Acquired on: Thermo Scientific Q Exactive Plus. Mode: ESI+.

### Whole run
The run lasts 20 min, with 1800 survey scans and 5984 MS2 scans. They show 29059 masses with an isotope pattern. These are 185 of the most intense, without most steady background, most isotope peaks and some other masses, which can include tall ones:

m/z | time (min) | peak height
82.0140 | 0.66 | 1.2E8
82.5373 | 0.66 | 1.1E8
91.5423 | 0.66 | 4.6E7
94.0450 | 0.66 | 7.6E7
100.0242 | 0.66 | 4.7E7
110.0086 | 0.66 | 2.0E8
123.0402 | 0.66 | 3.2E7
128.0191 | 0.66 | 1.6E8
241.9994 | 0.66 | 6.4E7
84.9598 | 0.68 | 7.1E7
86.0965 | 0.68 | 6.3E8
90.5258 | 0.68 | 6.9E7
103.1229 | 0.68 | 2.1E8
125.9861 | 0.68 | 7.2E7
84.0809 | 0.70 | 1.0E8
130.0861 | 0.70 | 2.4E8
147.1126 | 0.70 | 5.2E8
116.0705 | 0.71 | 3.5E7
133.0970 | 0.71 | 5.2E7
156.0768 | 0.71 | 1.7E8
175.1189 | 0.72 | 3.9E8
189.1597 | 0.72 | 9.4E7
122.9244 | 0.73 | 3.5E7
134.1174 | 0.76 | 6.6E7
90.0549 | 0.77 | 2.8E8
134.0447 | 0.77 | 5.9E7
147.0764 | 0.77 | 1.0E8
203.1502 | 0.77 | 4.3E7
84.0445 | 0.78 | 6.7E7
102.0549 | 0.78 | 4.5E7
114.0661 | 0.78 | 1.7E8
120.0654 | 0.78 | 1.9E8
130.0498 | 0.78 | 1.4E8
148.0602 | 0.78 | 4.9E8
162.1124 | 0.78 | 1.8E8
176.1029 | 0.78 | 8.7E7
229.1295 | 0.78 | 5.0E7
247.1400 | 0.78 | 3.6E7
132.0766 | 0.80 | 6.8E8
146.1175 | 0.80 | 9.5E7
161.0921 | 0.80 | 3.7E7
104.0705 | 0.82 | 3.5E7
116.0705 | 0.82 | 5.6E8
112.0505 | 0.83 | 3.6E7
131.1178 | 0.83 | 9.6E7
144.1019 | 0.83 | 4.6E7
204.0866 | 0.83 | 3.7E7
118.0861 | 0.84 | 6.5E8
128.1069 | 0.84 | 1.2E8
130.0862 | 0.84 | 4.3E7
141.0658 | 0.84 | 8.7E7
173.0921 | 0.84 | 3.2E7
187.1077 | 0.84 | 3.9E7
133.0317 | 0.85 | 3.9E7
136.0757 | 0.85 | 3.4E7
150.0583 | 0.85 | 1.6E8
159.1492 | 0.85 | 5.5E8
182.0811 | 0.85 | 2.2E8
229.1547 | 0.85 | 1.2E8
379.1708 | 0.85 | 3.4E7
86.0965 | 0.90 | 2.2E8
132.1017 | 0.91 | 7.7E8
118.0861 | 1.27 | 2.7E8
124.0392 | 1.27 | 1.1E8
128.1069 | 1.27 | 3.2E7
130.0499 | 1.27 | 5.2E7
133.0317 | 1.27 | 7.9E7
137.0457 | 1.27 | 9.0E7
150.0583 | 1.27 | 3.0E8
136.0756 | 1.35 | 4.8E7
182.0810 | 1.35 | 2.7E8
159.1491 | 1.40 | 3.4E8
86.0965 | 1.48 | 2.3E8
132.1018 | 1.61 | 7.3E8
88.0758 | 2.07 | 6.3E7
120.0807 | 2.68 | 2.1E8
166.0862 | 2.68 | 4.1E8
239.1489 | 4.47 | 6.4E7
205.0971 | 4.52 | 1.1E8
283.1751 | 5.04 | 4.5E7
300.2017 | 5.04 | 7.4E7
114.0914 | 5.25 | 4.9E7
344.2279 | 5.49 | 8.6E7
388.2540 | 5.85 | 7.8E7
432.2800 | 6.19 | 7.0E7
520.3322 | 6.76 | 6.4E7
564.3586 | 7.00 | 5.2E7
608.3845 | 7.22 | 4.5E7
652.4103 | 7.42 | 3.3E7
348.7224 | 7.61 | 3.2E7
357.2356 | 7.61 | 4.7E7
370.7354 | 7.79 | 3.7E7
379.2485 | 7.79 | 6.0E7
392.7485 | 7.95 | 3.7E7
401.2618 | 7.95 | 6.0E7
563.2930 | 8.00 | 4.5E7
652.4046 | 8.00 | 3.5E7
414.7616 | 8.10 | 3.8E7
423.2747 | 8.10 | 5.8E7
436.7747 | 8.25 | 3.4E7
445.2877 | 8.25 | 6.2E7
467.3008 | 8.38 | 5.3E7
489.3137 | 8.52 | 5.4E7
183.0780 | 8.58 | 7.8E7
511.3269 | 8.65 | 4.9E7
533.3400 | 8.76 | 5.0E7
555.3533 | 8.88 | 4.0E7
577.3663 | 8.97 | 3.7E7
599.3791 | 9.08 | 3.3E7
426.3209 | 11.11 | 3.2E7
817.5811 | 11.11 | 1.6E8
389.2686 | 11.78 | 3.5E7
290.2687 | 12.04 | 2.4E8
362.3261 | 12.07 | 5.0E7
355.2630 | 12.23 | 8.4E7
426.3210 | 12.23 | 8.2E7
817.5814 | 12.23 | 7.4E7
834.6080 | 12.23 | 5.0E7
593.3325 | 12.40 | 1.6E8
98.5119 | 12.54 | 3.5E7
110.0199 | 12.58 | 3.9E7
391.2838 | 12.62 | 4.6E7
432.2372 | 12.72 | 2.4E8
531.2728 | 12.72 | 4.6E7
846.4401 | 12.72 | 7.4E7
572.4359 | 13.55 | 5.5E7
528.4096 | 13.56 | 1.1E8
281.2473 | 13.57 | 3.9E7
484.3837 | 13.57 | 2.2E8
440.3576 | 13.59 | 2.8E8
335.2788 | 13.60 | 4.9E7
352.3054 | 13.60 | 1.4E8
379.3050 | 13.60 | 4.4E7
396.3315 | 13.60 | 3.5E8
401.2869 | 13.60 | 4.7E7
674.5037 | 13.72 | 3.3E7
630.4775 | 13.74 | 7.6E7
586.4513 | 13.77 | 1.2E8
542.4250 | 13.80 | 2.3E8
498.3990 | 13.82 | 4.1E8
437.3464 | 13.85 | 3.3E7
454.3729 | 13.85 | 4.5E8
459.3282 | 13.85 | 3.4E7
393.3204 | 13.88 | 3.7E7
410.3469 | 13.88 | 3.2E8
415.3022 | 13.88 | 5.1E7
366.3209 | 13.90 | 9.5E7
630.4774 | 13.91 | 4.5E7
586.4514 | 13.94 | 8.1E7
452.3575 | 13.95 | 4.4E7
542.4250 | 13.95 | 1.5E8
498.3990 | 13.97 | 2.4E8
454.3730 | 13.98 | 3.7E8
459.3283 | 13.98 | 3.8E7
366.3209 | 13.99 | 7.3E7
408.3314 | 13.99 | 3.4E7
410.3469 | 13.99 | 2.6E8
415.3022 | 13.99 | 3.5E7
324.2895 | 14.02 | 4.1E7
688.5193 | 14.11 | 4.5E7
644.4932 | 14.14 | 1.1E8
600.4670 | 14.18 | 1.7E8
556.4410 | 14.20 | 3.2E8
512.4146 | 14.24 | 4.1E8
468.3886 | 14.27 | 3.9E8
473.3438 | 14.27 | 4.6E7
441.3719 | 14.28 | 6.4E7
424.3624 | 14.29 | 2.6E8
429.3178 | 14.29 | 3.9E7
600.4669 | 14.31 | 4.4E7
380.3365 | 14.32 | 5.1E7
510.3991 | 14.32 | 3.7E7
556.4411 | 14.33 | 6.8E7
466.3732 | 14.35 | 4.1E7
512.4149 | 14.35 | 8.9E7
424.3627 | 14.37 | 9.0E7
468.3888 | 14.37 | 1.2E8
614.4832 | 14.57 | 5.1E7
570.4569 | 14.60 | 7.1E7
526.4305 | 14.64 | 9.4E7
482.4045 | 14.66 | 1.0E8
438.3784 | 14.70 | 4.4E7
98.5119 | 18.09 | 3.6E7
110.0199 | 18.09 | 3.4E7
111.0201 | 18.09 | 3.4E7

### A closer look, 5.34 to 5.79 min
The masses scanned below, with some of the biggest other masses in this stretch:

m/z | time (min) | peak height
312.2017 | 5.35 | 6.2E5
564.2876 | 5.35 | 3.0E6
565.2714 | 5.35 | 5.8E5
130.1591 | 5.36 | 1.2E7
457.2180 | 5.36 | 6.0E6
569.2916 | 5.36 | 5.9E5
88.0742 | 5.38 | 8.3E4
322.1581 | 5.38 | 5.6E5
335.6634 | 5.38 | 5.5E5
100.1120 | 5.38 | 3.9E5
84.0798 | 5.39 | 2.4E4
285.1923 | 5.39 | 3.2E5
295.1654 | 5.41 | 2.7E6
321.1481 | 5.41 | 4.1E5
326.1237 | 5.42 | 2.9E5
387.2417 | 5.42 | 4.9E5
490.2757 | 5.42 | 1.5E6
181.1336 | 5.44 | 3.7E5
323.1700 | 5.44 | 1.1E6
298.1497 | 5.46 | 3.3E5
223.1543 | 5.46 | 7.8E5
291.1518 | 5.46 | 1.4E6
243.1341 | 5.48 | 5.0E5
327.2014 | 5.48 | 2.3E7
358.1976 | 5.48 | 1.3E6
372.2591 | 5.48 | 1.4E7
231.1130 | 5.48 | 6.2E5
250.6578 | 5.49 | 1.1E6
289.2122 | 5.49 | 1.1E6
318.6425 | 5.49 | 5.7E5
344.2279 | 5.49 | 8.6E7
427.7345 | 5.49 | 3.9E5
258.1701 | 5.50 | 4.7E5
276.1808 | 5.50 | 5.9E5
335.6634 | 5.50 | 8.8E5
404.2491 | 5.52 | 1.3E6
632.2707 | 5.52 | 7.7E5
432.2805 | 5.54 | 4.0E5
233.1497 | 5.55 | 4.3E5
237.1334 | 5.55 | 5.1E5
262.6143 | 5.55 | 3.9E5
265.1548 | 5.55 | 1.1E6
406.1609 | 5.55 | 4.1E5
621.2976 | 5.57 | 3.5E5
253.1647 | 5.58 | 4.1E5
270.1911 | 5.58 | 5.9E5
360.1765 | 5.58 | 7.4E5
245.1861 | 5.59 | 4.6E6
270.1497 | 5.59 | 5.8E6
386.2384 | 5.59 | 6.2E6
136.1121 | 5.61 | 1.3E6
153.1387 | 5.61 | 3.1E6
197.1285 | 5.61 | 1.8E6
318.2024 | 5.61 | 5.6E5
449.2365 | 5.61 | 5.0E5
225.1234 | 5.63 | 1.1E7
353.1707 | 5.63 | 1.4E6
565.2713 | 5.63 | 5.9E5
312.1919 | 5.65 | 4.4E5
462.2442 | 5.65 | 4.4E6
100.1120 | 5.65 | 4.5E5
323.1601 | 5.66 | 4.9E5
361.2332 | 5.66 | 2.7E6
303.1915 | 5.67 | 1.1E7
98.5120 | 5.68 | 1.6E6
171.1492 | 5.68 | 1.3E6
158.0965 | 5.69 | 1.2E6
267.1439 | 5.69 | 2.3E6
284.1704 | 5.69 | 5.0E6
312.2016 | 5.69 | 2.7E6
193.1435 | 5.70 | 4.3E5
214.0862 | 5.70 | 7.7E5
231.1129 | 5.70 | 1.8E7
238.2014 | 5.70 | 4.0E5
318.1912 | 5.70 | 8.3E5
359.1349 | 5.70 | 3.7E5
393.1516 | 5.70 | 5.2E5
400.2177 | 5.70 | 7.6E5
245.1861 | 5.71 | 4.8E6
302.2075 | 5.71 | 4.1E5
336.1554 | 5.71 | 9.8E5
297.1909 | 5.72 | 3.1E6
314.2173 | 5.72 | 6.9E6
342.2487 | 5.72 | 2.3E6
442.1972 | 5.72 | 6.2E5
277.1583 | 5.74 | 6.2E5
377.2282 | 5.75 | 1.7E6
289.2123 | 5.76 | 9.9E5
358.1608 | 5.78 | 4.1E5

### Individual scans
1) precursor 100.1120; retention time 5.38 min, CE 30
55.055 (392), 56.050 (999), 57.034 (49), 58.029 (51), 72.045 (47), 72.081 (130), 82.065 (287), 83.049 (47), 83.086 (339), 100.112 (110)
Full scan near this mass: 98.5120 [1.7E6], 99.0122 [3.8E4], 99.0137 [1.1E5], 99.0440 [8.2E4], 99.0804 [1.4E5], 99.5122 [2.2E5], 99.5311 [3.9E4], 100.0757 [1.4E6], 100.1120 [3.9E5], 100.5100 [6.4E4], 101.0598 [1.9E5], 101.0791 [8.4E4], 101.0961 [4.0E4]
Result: Assigned product ions: 56.050 C3H6N+, 55.055 C4H7+. C6H14N+; most likely C6H13N as [M+H]+. No structure assigned.
Chance of each structure for C6H13N [M+H]+:
- Cyclohexylamine, NC1CCCCC1: 0.44
- not listed: 0.56

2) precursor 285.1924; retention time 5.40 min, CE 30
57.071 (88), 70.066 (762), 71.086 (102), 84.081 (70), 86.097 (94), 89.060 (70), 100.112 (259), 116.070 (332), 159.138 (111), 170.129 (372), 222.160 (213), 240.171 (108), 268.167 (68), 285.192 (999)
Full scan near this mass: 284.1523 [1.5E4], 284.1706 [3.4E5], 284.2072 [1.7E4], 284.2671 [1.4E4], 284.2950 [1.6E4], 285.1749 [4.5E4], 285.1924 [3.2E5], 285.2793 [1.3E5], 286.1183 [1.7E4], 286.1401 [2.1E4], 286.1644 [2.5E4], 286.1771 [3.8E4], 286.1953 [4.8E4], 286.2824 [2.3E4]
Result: C13H25N4O3+; most likely C13H24N4O3 as [M+H]+. No structure assigned.

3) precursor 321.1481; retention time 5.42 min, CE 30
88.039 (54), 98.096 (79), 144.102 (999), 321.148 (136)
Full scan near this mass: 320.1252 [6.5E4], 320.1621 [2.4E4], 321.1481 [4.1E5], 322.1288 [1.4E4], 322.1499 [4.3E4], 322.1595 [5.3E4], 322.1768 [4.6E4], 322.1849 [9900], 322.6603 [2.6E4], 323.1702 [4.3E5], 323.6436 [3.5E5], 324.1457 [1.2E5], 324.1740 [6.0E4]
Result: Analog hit: H-Ile-Met-OH | CCC(C)C(N)C(=O)NC(CCSC)C(=O)O | [M+H]+ | delta +58.0055 | +C2H2O2. (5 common, 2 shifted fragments) Ion C13H25N2O5S+, neutral C13H24N2O5S. The link is tentative.

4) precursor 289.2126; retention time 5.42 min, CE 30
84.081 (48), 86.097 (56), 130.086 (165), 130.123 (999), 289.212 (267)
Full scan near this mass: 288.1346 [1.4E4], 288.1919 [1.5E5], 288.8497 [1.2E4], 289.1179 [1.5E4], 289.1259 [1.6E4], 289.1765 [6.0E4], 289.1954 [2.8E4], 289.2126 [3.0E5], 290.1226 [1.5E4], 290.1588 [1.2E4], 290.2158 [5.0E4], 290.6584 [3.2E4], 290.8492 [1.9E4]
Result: C14H29N2O4+; most likely C14H28N2O4 as [M+H]+. No structure assigned.

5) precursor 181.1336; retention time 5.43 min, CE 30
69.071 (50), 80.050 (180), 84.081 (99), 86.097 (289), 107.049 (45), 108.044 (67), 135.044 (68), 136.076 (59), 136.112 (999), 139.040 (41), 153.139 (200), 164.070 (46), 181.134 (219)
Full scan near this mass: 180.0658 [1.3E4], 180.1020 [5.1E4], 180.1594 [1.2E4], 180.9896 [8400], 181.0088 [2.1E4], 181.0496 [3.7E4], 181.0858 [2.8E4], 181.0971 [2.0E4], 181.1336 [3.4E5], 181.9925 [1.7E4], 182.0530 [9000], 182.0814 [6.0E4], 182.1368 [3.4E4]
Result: The ion is C10H17N2O+. Possibly formed in the source.

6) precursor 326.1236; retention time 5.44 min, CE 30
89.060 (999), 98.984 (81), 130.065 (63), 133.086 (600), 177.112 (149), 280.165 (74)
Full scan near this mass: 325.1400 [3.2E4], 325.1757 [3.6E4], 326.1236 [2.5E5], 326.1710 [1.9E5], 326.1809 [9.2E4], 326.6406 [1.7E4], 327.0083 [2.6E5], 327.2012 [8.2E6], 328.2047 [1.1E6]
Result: Formula candidates: C15H20NO7+ 0.89. Low-mass fragments fit 130.065 C9H8N+, 89.060 C4H9O2+. Commonly read as 89.060 (polyethylene glycol unit), though other structures fit. The spectrum may be mixed.

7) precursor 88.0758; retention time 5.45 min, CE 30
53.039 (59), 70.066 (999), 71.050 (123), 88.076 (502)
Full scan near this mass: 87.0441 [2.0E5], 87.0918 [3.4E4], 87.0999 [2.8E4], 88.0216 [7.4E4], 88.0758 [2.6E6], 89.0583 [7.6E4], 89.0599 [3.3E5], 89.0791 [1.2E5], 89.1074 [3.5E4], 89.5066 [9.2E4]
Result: C4H10NO+; most likely C4H9NO as [M+H]+. No structure assigned.
Chance of each structure for C4H9NO [M+H]+:
- 3-iminobutan-2-ol, CC(=N)C(C)O: 0.13
- 4-iminobutan-2-ol, CC(O)CC=N: 0.08
- 4-iminobutan-1-ol, N=CCCCO: 0.05
- not listed: 0.74

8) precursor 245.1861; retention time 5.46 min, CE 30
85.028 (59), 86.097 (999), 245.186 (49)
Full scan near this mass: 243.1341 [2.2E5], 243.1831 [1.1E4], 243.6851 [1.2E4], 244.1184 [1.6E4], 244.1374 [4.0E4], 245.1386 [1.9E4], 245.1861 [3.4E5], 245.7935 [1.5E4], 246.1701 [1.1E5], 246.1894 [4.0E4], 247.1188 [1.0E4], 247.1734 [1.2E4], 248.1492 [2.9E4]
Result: Putatively Leucylleucine (C12H24N2O3, [M+H]+): O=C(NC(CC(C)C)C(=O)O)C(N)CC(C)C Could also be H-Leu-Ile-OH (CCC(C)C(NC(=O)C(N)CC(C)C)C(=O)O).

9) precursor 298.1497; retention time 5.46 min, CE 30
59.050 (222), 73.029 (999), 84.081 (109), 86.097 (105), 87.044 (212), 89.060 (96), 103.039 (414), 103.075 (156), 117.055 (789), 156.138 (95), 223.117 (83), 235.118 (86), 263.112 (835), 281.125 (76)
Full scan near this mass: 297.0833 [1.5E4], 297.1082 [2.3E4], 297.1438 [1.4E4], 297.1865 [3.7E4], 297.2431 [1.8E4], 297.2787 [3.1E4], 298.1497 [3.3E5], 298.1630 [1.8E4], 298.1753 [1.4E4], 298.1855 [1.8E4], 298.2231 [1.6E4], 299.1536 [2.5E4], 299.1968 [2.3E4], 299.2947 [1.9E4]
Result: Assigned product ions: 263.112 C11H19O7+, 117.055 C5H9O3+, 73.029 C3H5O2+. The ion is C11H24NO8+.

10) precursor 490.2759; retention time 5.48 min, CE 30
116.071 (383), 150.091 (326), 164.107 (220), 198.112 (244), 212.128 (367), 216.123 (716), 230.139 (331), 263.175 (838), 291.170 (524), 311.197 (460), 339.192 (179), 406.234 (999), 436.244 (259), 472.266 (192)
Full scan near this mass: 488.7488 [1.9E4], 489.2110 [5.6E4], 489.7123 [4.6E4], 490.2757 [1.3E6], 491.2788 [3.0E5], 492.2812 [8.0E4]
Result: Formula candidates: C22H40N3O9+ 0.64. Top candidate: [M+H]+ of C22H39N3O9. Losses from the precursor: H2O to 472.266, 3 H2O to 436.244. Low-mass fragments fit 164.107 C10H14NO+, 150.091 C9H12NO+, 116.071 C5H10NO2+.

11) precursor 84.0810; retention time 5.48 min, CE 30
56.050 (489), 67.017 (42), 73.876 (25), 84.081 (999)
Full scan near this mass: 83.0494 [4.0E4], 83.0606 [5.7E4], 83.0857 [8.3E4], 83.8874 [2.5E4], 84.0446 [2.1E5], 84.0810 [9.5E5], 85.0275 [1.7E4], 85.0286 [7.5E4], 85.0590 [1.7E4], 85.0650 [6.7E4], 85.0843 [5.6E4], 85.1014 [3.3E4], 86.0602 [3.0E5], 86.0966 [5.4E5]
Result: The ion is C5H10N+. Possibly formed in the source.

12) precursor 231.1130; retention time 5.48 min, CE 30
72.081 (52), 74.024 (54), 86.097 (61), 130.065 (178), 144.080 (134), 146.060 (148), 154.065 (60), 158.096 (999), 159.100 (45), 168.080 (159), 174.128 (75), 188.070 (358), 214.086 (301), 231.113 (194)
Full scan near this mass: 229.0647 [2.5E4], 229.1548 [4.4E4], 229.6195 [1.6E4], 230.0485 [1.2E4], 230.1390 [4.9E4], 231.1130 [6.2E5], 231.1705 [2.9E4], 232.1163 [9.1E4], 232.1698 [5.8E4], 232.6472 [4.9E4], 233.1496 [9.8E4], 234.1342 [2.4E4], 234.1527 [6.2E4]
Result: Level 2: Tetrahydroharman-3-carboxylic acid | C13H14N2O2 | [M+H]+ | CC1NC(C(=O)O)Cc2c1[nH]c1ccccc21

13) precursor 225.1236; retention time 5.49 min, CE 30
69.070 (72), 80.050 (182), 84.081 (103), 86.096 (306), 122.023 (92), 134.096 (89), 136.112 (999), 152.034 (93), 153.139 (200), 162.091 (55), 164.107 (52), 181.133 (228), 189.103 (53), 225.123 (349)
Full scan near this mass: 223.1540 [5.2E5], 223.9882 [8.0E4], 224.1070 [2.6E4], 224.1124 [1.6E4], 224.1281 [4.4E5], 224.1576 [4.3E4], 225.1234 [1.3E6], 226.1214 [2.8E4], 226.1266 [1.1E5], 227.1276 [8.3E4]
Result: The ion is C11H17N2O3+.

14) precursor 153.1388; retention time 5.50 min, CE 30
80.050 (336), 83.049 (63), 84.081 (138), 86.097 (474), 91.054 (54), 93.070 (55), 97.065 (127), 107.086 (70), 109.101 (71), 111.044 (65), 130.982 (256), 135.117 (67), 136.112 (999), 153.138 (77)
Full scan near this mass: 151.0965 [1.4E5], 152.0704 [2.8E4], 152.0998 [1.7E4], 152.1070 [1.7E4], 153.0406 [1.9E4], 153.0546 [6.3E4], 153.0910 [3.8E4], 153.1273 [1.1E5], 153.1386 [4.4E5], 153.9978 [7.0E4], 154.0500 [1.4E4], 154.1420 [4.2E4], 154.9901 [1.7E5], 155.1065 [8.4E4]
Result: Fragments: 136.112 C9H14N+, 109.101 C8H13+, 107.086 C8H11+, 86.097 C5H12N+, 84.081 C5H10N+, 80.050 C5H6N+. The ion is C9H17N2+. Possibly formed in the source.

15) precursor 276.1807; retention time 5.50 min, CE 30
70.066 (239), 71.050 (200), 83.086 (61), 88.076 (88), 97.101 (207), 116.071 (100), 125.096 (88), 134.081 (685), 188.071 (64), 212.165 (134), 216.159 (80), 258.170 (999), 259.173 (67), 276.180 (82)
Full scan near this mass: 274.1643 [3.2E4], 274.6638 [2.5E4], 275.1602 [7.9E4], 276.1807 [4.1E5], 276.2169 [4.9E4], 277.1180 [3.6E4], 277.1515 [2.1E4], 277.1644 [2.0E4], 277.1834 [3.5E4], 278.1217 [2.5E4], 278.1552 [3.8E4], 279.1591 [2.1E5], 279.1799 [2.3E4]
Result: Fragment formulas: 258.170 C13H24NO4+, 134.081 C5H12NO3+, 97.101 C7H13+, 70.066 C4H8N+. C13H26NO5+; most likely C13H25NO5 as [M+H]+. No structure assigned.

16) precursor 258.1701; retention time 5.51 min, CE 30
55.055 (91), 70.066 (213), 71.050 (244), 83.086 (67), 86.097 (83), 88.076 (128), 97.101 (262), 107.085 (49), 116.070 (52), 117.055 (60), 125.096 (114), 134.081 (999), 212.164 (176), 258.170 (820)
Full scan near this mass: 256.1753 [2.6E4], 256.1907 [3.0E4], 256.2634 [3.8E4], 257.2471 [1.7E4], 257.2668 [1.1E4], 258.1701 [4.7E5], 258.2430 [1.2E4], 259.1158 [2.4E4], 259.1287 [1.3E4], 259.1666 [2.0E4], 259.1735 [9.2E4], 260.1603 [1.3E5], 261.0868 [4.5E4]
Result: Elutes with scan 15, and together they fit one molecule, C13H25NO5, as [M+H]+ there and [M+H-H2O]+ here. The ion is then C13H24NO4+.

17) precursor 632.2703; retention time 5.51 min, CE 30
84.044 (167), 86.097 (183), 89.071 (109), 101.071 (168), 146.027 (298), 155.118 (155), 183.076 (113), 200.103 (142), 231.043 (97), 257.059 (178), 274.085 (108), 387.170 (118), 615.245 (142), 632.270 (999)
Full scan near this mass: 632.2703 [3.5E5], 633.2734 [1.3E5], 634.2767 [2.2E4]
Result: Formula candidates: C24H46N3O14S+ 0.10. Losses from the precursor: NH3 to 615.245. Low-mass fragments fit 101.071 C4H9N2O+, 89.071 C3H9N2O+, 86.097 C5H12N+, 84.044 C4H6NO+. Commonly read as 86.097 (leucine or isoleucine immonium), 84.044 (glutamate or glutamine fragment), though other structures fit.

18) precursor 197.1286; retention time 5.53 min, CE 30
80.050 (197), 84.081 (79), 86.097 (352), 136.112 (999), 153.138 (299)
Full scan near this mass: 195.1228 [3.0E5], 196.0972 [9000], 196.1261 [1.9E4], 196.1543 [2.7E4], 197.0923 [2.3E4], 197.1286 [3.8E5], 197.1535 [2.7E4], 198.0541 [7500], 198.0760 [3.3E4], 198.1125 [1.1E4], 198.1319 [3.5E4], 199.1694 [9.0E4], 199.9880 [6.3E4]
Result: Peaks explained: 153.138 C9H17N2+, 136.112 C9H14N+, 86.097 C5H12N+. Tentative composition C10H17N2O2+.

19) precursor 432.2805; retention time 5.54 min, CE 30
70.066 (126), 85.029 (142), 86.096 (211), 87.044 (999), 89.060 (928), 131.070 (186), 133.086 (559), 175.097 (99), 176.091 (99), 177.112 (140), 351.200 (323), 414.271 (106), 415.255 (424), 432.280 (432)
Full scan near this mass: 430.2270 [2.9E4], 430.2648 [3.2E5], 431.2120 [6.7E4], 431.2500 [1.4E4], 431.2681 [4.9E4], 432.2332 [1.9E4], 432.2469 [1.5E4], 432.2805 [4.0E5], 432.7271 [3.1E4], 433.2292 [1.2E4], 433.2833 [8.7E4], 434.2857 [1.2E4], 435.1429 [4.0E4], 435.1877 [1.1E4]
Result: Fragment formulas: 415.255 C18H39O10+, 351.200 C16H31O8+, 131.070 C6H11O3+, 89.060 C4H9O2+, 87.044 C4H7O2+, 85.029 C4H5O2+. The ion is C18H42NO10+.

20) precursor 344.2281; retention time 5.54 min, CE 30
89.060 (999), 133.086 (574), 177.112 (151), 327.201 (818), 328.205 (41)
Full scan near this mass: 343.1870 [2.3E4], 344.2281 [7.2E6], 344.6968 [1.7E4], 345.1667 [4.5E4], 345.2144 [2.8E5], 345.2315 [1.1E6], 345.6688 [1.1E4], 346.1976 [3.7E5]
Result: C14H30O8, seen as [M+NH4]+; assigned to heptaethylene glycol, OCCOCCOCCOCCOCCOCCOCCO.
Chance of each structure for C14H30O8 [M+NH4]+:
- heptaethylene glycol, OCCOCCOCCOCCOCCOCCOCCO: 0.96
- not listed: 0.04

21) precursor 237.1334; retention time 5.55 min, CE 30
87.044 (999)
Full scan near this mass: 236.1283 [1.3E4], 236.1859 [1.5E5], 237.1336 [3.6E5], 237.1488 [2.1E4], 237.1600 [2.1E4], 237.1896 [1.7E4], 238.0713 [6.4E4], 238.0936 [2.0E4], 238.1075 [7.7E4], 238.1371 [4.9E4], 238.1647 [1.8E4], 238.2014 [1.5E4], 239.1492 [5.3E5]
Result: C10H21O6+; most likely C10H20O6 as [M+H]+. No structure assigned.

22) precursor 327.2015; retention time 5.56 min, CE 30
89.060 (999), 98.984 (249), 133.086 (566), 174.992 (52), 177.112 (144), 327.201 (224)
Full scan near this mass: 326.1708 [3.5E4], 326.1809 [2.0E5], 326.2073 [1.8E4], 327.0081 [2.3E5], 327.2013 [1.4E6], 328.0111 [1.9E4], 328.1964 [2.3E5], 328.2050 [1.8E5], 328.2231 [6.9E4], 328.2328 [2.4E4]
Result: Elutes with scan 20, and the two masses fit one molecule, C14H30O8, as [M+NH4]+ there and [M+H]+ here. The ion is then C14H31O8+.

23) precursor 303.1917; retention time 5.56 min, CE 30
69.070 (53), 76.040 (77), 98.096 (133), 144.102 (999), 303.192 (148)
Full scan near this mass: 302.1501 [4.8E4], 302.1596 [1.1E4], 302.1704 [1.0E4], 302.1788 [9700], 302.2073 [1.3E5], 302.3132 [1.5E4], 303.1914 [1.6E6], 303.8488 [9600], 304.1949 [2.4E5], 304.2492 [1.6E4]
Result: Fragments: 144.102 C7H14NO2+, 98.096 C6H12N+, 76.040 C2H6NO2+. C14H27N2O5+; most likely C14H26N2O5 as [M+H]+. No structure assigned.

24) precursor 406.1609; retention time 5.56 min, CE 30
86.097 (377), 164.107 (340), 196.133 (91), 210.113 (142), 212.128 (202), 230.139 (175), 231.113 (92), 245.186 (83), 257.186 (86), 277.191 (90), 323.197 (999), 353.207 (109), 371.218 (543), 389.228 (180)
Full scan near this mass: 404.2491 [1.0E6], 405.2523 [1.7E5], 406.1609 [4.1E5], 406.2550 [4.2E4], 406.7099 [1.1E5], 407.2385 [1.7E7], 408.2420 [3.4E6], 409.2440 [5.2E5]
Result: Low-mass fragments fit 164.107 C10H14NO+, 86.097 C5H12N+. Commonly read as 86.097 (leucine or isoleucine immonium), though other structures fit.

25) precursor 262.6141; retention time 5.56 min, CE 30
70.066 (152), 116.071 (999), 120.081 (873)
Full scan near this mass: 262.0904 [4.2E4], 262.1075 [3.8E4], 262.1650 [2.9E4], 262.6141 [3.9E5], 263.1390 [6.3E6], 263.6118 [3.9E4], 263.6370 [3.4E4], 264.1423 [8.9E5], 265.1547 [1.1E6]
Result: Unknown. The spectrum may be mixed.

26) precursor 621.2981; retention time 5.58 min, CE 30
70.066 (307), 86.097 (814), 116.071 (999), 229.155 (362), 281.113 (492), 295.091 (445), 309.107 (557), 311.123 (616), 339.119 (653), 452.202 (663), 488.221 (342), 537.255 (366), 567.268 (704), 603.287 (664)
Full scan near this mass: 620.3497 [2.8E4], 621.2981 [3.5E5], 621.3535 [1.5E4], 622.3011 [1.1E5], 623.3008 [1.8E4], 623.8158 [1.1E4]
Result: Formula candidates: C29H46N2NaO11+ 0.25. Losses from the precursor: H2O to 603.287, 3 H2O to 567.268. Low-mass fragments fit 116.071 C5H10NO2+, 86.097 C5H12N+, 70.066 C4H8N+. Commonly read as 86.097 (leucine or isoleucine immonium), 70.066 (proline immonium), though other structures fit.

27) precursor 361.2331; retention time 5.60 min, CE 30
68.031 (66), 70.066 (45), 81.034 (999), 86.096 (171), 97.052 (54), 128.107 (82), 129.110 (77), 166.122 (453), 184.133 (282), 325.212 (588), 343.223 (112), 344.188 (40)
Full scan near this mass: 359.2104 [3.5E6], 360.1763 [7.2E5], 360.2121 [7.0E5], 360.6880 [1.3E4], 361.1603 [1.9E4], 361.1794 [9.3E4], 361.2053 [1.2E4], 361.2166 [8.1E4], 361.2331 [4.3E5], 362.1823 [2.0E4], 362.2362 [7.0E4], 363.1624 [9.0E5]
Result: Assigned ions: 343.223 C17H31N2O5+, 325.212 C17H29N2O4+, 184.133 C10H18NO2+, 166.122 C10H16NO+, 86.096 C5H12N+, 81.034 C5H5O+. Ion C17H33N2O6+; neutral C17H32N2O6, RDBE 3; structure open.

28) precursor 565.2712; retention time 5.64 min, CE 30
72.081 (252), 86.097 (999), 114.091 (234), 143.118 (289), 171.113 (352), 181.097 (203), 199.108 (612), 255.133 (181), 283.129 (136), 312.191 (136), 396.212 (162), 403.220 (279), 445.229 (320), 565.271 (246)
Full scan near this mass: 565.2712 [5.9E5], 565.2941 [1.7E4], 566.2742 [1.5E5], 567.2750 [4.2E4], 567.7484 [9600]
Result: Formula candidates: C23H41N4O12+ 0.65. Top candidate: [M+H]+ of C23H40N4O12. Assuming C23H41N4O12+: fragments: 199.108 C9H15N2O3+, 86.097 C5H12N+. Losses from the precursor: C6H10O5 to 403.220.

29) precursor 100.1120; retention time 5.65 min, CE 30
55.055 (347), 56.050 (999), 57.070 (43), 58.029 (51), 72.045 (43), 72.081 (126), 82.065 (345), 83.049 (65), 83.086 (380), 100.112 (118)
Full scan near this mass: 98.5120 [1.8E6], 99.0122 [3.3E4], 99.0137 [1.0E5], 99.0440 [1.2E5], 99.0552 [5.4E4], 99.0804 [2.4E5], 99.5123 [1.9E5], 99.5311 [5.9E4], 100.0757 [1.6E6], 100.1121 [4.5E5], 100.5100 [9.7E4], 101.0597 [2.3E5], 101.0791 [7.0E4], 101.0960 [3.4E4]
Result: Peaks explained: 83.086 C6H11+, 72.081 C4H10N+, 56.050 C3H6N+, 55.055 C4H7+. C6H14N+; most likely C6H13N as [M+H]+. No structure assigned.
Chance of each structure for C6H13N [M+H]+:
- Cyclohexylamine, NC1CCCCC1: 0.44
- not listed: 0.56

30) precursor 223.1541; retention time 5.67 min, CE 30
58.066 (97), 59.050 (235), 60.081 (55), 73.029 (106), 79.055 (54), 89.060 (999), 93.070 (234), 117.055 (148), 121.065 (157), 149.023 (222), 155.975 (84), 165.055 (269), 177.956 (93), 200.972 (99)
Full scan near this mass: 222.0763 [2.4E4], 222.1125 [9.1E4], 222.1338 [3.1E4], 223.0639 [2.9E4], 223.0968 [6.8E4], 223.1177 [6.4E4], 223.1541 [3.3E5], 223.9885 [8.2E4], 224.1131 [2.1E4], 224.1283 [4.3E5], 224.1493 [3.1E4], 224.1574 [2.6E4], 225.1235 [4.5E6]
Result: C10H23O5+; most likely C10H22O5 as [M+H]+. No structure assigned.
Chance of each structure for C10H22O5 [M+H]+:
- CC(O)COC(C)COCCOCCO (in silico): 0.13
- 2-[2-[2-(2-hydroxyethoxy)ethoxy]propoxy]propan-1-ol, CC(CO)OCC(C)OCCOCCO: 0.04
- Tetraglyme, COCCOCCOCCOCCOC: 0.04
- not listed: 0.79

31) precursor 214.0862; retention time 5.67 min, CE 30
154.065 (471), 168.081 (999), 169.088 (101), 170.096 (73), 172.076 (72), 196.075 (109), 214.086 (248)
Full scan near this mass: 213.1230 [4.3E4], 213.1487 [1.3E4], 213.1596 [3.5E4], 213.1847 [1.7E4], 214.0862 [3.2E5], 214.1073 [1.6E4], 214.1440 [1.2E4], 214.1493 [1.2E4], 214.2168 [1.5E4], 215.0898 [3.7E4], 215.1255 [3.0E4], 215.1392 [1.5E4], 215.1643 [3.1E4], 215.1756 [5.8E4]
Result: Fragment formulas: 196.075 C13H10NO+, 168.081 C12H10N+, 154.065 C11H8N+. C13H12NO2+; most likely C13H11NO2 as [M+H]+. No structure assigned.
Chance of each structure for C13H11NO2 [M+H]+:
- 5-(1H-indol-3-yl)penta-2,4-dienoic acid, O=C(O)C=CC=Cc1c[nH]c2ccccc12: 0.07
- 2-(3H-pyrrolo[1,2-a]indol-3-yl)acetic acid, O=C(O)CC1C=Cn2c1cc1ccccc12: 0.05
- not listed: 0.88

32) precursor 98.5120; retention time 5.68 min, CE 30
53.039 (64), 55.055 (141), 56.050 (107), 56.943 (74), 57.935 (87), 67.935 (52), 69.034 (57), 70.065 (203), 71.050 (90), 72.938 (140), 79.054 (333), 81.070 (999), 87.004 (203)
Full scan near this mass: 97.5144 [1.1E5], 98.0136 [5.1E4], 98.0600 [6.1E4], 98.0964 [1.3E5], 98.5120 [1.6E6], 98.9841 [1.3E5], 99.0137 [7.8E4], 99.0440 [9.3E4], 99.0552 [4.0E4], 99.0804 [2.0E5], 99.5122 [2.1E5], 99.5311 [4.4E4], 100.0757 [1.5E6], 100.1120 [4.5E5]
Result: Unknown.

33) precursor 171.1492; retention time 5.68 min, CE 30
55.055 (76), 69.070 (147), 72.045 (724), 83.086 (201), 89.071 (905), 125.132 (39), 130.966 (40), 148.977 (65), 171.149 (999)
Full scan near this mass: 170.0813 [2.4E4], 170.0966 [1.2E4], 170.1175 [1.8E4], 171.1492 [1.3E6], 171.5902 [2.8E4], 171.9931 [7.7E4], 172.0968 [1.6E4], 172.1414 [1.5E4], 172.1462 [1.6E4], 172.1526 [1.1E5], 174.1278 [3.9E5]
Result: Fragment formulas: 89.071 C3H9N2O+, 83.086 C6H11+, 72.045 C3H6NO+. C9H19N2O+; most likely C9H18N2O as [M+H]+. No structure assigned.
Chance of each structure for C9H18N2O [M+H]+:
- 3-Cyclohexyl-1,1-dimethylurea, CN(C)C(=O)NC1CCCCC1: 0.28
- not listed: 0.72

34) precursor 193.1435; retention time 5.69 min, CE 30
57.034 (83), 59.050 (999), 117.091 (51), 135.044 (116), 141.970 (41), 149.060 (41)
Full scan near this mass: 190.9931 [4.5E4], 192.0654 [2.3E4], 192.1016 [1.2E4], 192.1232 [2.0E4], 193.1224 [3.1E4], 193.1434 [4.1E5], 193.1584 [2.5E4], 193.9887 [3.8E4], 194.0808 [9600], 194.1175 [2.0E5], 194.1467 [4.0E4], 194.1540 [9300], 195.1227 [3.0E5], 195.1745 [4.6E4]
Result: Assigned product ions: 117.091 C6H13O2+, 59.050 C3H7O+, 57.034 C3H5O+. C9H21O4+; most likely C9H20O4 as [M+H]+. No structure assigned.
Chance of each structure for C9H20O4 [M+H]+:
- 2-[2-(2-hydroxypropoxy)propoxy]propan-1-ol, CC(O)COC(C)COC(C)CO: 0.34
- 3-[3-(3-hydroxypropoxy)propoxy]propan-1-ol, OCCCOCCCOCCCO: 0.28
- 1-[2-(2-hydroxypropoxy)propoxy]propan-2-ol, CC(O)COCC(C)OCC(C)O: 0.05
- not listed: 0.33

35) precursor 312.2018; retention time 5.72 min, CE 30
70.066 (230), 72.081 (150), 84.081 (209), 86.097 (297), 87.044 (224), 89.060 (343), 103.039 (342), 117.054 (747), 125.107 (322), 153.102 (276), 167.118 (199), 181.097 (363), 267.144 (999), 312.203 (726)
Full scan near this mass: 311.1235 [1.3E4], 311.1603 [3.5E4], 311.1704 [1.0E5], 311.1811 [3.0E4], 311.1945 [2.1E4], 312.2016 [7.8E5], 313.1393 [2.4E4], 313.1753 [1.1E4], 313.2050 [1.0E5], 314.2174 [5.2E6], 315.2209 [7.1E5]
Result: The ion is C13H30NO7+. A better scan would help confirm this.

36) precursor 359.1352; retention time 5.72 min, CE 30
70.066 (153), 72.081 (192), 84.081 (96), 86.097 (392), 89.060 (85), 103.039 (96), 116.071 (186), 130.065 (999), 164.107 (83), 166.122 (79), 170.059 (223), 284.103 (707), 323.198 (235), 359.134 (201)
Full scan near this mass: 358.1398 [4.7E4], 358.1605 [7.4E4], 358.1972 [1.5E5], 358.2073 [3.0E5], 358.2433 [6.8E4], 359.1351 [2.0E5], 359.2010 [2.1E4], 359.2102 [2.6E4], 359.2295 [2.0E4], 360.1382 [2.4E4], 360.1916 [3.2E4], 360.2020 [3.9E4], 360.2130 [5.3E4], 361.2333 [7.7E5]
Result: The ion is C17H19N4O5+. Another ion of the same compound would help confirm this.

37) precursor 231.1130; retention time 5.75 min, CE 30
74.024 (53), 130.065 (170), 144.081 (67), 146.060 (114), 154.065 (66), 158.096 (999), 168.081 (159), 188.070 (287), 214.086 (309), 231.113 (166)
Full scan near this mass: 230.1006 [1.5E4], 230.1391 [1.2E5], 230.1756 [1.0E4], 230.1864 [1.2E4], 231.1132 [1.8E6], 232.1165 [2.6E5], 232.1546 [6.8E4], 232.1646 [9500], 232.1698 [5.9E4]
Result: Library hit: Tetrahydroharman-3-carboxylic acid; C13H14N2O2; [M+H]+; CC1NC(C(=O)O)Cc2c1[nH]c1ccccc21.

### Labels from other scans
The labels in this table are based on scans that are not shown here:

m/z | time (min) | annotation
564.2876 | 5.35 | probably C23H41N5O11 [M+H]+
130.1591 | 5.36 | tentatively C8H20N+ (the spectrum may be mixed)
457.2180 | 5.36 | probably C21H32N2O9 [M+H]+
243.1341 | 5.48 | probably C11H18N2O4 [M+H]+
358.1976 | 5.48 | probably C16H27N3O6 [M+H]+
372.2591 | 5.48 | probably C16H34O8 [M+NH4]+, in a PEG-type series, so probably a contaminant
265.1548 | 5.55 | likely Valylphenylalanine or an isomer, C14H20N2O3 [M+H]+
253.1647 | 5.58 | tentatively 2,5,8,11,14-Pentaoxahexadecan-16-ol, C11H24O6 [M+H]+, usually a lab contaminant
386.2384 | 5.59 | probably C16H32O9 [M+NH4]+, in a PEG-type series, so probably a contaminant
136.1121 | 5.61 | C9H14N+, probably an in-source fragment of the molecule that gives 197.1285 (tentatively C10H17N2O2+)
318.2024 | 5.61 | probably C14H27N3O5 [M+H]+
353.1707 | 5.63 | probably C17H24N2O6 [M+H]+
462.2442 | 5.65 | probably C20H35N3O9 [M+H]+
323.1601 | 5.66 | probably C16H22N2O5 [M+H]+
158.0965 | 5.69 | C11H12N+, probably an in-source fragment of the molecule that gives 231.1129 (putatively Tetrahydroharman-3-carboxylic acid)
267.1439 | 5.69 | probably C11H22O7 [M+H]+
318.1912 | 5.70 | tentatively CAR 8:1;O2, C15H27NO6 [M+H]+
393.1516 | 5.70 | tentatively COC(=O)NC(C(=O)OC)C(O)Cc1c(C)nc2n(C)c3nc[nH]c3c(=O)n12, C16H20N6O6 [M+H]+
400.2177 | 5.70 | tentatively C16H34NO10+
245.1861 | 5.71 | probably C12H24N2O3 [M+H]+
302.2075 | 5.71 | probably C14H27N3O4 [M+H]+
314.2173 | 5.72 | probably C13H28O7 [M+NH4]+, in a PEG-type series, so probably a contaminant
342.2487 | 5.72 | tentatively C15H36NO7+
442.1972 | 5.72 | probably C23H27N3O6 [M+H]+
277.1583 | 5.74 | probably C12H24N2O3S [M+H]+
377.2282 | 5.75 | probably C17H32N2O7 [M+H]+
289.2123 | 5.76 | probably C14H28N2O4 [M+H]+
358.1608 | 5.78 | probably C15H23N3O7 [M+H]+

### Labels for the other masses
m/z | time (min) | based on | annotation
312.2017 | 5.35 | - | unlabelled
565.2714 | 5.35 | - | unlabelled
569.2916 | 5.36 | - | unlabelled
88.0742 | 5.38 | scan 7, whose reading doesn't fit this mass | unlabelled
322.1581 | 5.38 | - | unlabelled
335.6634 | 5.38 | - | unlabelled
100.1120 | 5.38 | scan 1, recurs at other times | probably C6H13N [M+H]+ (perhaps background, or a peak's tail)
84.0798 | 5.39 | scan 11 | C5H10N+
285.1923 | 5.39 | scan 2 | probably C13H24N4O3 [M+H]+
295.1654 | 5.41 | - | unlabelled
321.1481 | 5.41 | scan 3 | probably C13H24N2O5S [M+H]+
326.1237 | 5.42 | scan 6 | unlabelled
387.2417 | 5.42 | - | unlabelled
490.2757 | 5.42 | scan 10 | unlabelled
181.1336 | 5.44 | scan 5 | C10H17N2O+
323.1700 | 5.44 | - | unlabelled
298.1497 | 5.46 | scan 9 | C11H24NO8+
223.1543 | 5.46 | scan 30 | probably C10H22O5 [M+H]+
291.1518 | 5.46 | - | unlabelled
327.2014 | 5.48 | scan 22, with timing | probably [M+H]+ of the molecule that gives 344.2279 (heptaethylene glycol), usually a lab contaminant
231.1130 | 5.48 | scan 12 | putatively Tetrahydroharman-3-carboxylic acid, C13H14N2O2 [M+H]+
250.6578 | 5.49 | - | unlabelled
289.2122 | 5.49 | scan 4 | probably C14H28N2O4 [M+H]+
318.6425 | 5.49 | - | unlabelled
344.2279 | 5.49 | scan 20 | heptaethylene glycol, C14H30O8 [M+NH4]+, usually a lab contaminant
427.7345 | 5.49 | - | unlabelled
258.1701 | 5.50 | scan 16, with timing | probably [M+H-H2O]+ of the molecule that gives 276.1808 (C13H25NO5)
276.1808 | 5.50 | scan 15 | probably C13H25NO5 [M+H]+
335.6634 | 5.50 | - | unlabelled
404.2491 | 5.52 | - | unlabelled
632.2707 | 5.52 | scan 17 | unlabelled
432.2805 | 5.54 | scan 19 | C18H42NO10+
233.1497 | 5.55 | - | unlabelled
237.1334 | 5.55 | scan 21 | probably C10H20O6 [M+H]+
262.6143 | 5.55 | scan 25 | unlabelled
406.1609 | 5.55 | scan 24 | unlabelled
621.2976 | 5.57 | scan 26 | unlabelled
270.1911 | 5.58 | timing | probably [M+NH4]+ of the molecule that gives 253.1647 (tentatively 2,5,8,11,14-Pentaoxahexadecan-16-ol), usually a lab contaminant
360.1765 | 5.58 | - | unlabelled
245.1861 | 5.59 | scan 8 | putatively Leucylleucine or an isomer, C12H24N2O3 [M+H]+
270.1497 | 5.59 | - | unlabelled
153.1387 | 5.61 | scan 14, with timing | C9H17N2+, probably an in-source fragment of the molecule that gives 197.1285 (tentatively C10H17N2O2+)
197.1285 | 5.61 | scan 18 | tentatively C10H17N2O2+
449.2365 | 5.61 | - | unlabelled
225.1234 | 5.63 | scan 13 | C11H17N2O3+
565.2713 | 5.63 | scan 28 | unlabelled
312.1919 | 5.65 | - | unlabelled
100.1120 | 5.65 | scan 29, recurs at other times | probably C6H13N [M+H]+ (perhaps background, or a peak's tail)
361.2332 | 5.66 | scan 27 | C17H33N2O6+
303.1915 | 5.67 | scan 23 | probably C14H26N2O5 [M+H]+
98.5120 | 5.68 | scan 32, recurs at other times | unlabelled (perhaps background, or a peak's tail)
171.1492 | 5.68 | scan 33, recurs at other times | probably C9H18N2O [M+H]+ (perhaps background, or a peak's tail)
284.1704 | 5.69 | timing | probably [M+NH4]+ of the molecule that gives 267.1439 (C11H22O7)
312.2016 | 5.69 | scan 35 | probably C13H30NO7+
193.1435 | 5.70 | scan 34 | probably C9H20O4 [M+H]+
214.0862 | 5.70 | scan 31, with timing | probably [M+H-NH3]+ of the molecule that gives 231.1129 (putatively Tetrahydroharman-3-carboxylic acid)
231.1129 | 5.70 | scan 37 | putatively Tetrahydroharman-3-carboxylic acid, C13H14N2O2 [M+H]+
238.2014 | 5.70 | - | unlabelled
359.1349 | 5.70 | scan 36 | probably C17H19N4O5+
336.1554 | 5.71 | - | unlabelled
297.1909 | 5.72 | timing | probably [M+H]+ of the molecule that gives 314.2173 (C13H28O7), in a PEG-type series, so probably a contaminant

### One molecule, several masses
- At 5.49 min, 2 masses probably come from one molecule, heptaethylene glycol (C14H30O8), usually a lab contaminant: 344.2279 [M+NH4]+ and 327.2014 [M+H]+.
- At 5.50 min, 2 masses probably come from one molecule, C13H25NO5: 276.1808 [M+H]+ and 258.1701 [M+H-H2O]+.
- At 5.58 min, 2 masses probably come from one molecule, tentatively 2,5,8,11,14-Pentaoxahexadecan-16-ol (C11H24O6), usually a lab contaminant: 253.1647 [M+H]+ and 270.1911 [M+NH4]+.
- At 5.69 min, 2 masses probably come from one molecule, C11H22O7: 267.1439 [M+H]+ and 284.1704 [M+NH4]+.
- At 5.70 min, 3 masses probably come from one molecule, putatively Tetrahydroharman-3-carboxylic acid (C13H14N2O2): 231.1129 [M+H]+, 214.0862 [M+H-NH3]+ and 158.0965 fragment.
- At 5.72 min, 2 masses probably come from one molecule, C13H28O7, in a PEG-type series, so probably a contaminant: 314.2173 [M+NH4]+ and 297.1909 [M+H]+.